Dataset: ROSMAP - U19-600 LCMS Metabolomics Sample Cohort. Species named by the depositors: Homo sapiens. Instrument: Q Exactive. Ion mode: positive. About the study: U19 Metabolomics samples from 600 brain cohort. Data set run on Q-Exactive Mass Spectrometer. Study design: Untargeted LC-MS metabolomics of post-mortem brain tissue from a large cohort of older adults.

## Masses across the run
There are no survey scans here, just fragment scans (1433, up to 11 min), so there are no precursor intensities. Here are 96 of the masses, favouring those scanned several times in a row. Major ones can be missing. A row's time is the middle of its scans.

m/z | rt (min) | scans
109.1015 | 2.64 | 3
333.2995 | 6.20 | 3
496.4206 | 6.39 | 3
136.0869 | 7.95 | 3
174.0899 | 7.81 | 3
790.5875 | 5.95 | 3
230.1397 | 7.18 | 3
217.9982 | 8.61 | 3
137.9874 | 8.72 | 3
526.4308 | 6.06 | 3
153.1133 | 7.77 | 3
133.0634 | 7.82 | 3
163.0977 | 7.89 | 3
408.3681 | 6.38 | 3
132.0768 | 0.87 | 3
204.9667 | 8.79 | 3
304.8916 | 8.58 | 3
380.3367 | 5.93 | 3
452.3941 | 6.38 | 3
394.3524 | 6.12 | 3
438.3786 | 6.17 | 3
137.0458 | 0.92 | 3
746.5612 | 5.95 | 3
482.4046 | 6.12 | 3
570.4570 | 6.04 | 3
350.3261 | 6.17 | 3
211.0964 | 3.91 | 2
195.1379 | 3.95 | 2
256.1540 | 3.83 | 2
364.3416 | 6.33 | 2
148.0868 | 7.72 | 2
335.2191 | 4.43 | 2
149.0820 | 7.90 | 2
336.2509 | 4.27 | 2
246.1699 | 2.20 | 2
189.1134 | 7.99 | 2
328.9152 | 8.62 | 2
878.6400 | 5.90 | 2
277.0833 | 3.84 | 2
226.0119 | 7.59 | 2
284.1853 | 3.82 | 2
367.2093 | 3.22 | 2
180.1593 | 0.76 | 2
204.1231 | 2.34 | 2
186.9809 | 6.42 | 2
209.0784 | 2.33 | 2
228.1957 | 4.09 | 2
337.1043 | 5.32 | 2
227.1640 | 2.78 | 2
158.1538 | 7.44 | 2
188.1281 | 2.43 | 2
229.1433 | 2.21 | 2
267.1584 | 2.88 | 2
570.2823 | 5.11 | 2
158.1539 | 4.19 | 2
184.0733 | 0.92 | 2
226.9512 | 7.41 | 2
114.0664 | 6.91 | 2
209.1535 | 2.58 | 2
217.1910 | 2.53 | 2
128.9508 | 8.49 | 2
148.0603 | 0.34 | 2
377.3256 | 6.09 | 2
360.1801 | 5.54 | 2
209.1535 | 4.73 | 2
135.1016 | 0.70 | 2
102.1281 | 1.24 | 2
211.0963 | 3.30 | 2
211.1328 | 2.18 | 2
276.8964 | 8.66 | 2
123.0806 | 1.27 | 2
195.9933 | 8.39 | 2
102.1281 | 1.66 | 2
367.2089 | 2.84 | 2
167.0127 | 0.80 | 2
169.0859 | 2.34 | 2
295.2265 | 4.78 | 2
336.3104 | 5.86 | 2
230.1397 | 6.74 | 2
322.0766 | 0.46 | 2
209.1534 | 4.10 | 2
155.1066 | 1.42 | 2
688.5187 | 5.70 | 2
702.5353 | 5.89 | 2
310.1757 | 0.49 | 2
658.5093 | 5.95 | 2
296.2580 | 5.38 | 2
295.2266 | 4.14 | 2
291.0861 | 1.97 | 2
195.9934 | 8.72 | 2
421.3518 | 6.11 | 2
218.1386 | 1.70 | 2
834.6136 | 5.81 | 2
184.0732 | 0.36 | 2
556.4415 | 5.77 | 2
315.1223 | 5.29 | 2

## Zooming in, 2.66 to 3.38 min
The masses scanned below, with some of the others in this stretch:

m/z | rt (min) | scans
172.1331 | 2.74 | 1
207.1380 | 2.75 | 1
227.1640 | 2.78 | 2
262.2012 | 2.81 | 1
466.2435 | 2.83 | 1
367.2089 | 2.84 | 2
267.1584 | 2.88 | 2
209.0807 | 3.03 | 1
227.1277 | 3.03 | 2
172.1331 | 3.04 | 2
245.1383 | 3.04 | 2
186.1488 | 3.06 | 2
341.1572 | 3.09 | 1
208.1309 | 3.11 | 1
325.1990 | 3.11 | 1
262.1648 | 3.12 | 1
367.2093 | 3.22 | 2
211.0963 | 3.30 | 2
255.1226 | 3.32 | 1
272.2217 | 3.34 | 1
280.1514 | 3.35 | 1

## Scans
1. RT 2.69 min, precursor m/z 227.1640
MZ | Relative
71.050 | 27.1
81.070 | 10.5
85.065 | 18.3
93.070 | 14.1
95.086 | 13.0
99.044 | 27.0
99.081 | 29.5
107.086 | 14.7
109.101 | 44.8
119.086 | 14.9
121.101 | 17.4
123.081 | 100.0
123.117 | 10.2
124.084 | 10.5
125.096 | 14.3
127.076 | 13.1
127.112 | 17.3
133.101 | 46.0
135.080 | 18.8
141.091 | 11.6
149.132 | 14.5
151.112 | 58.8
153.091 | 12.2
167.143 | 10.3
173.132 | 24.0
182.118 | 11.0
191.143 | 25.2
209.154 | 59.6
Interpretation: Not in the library, but it fragments like 7-methylidene-10-oxo-4-propan-2-ylundec-5-enoic acid (C=C(C=CC(CCC(=O)O)C(C)C)CCC(C)=O) offset by -26.0157 = -C2H2. (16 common, 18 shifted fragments) Likely C13H22O3, observed as [M+H]+. Treat the relationship as a lead only.
Annotated peaks:
  71.050: C4H7O+
  81.070: C6H9+
  85.065: C5H9O+
  93.070: C7H9+
  95.086: C7H11+
  99.044: C5H7O2+
  107.086: C8H11+
  109.101: C8H13+
  119.086: C9H11+
  121.101: C9H13+
  123.081: C8H11O+
  123.117: C9H15+
  127.076: C7H11O2+
  127.112: C8H15O+
  133.101: C10H13+
  141.091: C8H13O2+ loss of C5H10O
  149.132: C11H17+ loss of C2H6O3
  151.112: C10H15O+ loss of C3H8O2
  153.091: C9H13O2+ loss of C4H10O
  167.143: C11H19O+ loss of C2H4O2
  173.132: C13H17+ loss of 3 H2O
  191.143: C13H19O+ loss of 2 H2O
  209.154: C13H21O2+ loss of H2O

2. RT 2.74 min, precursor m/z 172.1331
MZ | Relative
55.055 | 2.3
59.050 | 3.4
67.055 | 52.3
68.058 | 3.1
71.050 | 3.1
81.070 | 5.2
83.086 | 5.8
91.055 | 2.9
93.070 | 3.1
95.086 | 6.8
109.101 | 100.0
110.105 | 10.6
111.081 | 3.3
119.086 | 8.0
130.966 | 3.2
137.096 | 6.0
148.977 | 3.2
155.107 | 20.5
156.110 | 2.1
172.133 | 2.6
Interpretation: The ion is C9H18NO2+. May be an in-source fragment. (p = 1.00).
Annotated peaks:
  67.055: C5H7+
  81.070: C6H9+ loss of C3H9NO2
  83.086: C6H11+ loss of C3H7NO2
  95.086: C7H11+ loss of C2H7NO2
  109.101: C8H13+ loss of CH5NO2
  119.086: C9H11+ loss of 2 H2O + NH3
  137.096: C9H13O+ loss of H2O + NH3
  155.107: C9H15O2+ loss of NH3
  172.133: C9H18NO2+ precursor

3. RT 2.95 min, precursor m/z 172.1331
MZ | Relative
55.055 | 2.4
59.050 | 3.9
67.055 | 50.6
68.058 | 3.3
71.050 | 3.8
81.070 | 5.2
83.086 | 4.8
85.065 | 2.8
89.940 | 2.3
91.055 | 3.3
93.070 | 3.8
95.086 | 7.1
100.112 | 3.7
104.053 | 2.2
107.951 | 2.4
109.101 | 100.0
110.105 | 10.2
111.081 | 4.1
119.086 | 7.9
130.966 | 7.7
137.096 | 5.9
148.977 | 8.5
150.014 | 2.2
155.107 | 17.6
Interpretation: C9H18NO2+; most likely C9H14O2 as [M+NH4]+. No structure assigned. (p = 0.95).
Annotated peaks:
  67.055: C5H7+
  81.070: C6H9+ loss of C3H9NO2
  83.086: C6H11+ loss of C3H7NO2
  95.086: C7H11+ loss of C2H7NO2
  109.101: C8H13+ loss of CH5NO2
  111.081: C7H11O+ loss of C2H7NO
  119.086: C9H11+ loss of 2 H2O + NH3
  137.096: C9H13O+ loss of H2O + NH3
  155.107: C9H15O2+ loss of NH3

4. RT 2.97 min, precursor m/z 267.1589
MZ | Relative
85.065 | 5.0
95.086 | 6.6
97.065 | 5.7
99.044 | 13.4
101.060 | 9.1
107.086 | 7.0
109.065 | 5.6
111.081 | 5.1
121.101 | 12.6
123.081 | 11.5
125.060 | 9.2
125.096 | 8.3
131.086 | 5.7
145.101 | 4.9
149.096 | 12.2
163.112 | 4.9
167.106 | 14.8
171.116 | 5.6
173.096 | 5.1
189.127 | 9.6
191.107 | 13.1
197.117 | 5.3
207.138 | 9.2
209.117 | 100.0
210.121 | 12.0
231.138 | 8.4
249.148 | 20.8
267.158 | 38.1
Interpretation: The ion is C15H23O4+. (p = 1.00).
Annotated peaks:
  85.065: C5H9O+
  95.086: C7H11+
  97.065: C6H9O+
  99.044: C5H7O2+
  101.060: C5H9O2+
  107.086: C8H11+
  109.065: C7H9O+
  111.081: C7H11O+
  121.101: C9H13+
  123.081: C8H11O+
  125.060: C7H9O2+
  125.096: C8H13O+
  131.086: C10H11+
  145.101: C11H13+
  149.096: C10H13O+
  163.112: C11H15O+
  167.106: C10H15O2+
  171.116: C13H15+
  173.096: C12H13O+
  189.127: C13H17O+ loss of C2H6O3
  191.107: C12H15O2+ loss of C3H8O2
  197.117: C11H17O3+ loss of C4H6O
  207.138: C13H19O2+ loss of C2H4O2
  209.117: C12H17O3+ loss of C3H6O
  231.138: C15H19O2+ loss of 2 H2O
  249.148: C15H21O3+ loss of H2O
  267.158: C15H23O4+ precursor

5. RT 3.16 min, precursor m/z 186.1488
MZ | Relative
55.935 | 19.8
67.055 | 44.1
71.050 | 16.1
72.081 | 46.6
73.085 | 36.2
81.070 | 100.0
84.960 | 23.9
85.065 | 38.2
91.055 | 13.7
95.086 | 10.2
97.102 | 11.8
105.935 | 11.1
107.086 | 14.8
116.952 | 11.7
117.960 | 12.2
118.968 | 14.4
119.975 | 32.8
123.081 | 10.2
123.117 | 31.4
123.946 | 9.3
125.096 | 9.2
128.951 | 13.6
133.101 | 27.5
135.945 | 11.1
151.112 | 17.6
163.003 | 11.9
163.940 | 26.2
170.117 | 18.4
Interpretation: The ion is C10H20NO2+. (p = 1.00).
Annotated peaks:
  67.055: C5H7+
  71.050: C4H7O+
  81.070: C6H9+
  85.065: C5H9O+
  91.055: C7H7+
  95.086: C7H11+ loss of C3H9NO2
  97.102: C7H13+ loss of C3H7NO2
  107.086: C8H11+
  123.081: C8H11O+
  123.117: C9H15+ loss of CH5NO2
  125.096: C8H13O+ loss of C2H7NO
  133.101: C10H13+ loss of 2 H2O + NH3
  151.112: C10H15O+ loss of H2O + NH3
  170.117: C9H16NO2+ loss of CH4

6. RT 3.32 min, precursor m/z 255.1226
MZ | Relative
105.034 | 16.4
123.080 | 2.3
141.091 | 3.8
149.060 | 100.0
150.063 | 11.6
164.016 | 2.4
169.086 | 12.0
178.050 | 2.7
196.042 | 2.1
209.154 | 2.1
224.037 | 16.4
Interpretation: [M+H]+ of C13H18O5; best candidate, uncertain: 2-[2-(2-hydroxyethoxy)ethoxy]ethyl benzoate, O=C(OCCOCCOCCO)c1ccccc1. (p = 0.60). Likely class: Benzene and substituted derivatives.
Structure candidates for C13H18O5 [M+H]+, most likely first:
  2-[2-(2-hydroxyethoxy)ethoxy]ethyl benzoate, O=C(OCCOCCOCCO)c1ccccc1: 60%
  not listed: 40%
Annotated peaks:
  105.034: C7H5O+
  149.060: C9H9O2+
  169.086: C9H13O3+ loss of C4H6O2

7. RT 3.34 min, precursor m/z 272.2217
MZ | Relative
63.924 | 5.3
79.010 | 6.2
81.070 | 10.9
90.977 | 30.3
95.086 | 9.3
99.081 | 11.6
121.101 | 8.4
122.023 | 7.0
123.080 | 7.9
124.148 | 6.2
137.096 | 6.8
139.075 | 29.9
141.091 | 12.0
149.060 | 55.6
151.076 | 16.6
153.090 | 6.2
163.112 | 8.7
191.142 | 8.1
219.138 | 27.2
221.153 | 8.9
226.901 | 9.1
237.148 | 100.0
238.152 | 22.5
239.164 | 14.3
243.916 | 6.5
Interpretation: Ion formula probably C15H30NO3+. Much of the strong signal is not assigned to this ion.

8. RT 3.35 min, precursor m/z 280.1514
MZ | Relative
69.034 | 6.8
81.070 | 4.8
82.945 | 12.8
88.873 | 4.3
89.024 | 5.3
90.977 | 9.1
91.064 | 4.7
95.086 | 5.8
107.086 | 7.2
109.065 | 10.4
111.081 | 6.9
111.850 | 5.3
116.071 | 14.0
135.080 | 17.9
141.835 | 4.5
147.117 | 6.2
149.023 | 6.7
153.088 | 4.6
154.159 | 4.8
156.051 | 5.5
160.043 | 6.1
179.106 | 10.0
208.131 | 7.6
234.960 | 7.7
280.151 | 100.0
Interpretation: C13H23NNaO4+; most likely C13H23NO4 as [M+Na]+. No structure assigned. Another ion of the same compound would help confirm this. (p = 0.83).
Annotated peaks:
  69.034: C4H5O+
  81.070: C6H9+
  89.024: C3H5O3+
  95.086: C7H11+
  107.086: C8H11+
  109.065: C7H9O+
  111.081: C7H11O+
  116.071: C5H10NO2+
  135.080: C9H11O+
  147.117: C11H15+
  153.088: C7H14NaO2+
  154.159: C10H20N+
  179.106: C11H15O2+
  208.131: C10H19NNaO2+ loss of C3H4O2
  280.151: C13H23NNaO4+ precursor

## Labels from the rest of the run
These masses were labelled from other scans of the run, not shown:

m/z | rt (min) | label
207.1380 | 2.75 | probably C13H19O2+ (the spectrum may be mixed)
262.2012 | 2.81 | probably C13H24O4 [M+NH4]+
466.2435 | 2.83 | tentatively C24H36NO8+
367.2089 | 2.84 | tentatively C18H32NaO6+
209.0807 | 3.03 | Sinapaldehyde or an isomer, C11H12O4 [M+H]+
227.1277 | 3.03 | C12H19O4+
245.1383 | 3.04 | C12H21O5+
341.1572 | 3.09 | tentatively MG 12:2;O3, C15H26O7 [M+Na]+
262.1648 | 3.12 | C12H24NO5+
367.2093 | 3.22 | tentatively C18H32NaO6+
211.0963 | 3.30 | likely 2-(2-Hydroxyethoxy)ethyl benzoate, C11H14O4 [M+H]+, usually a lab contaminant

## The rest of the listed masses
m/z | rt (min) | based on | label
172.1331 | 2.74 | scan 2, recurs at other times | C9H18NO2+ (perhaps background, or a peak's tail)
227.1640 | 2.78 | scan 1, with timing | probably [M+H-H2O]+ of the molecule that gives 262.2012 (C13H24O4)
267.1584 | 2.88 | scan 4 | C15H23O4+
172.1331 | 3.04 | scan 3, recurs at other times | probably C9H14O2 [M+NH4]+ (perhaps background, or a peak's tail)
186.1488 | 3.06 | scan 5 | C10H20NO2+
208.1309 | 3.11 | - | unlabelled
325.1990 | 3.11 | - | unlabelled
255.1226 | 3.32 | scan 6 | tentatively 2-[2-(2-hydroxyethoxy)ethoxy]ethyl benzoate, C13H18O5 [M+H]+, usually a lab contaminant
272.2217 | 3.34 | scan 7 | tentatively C15H30NO3+ (the spectrum may be mixed)
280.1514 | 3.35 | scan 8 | probably C13H23NO4 [M+Na]+

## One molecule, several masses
- At 2.81 min, 2 masses probably come from one molecule, C13H24O4: 262.2012 [M+NH4]+ and 227.1640 [M+H-H2O]+.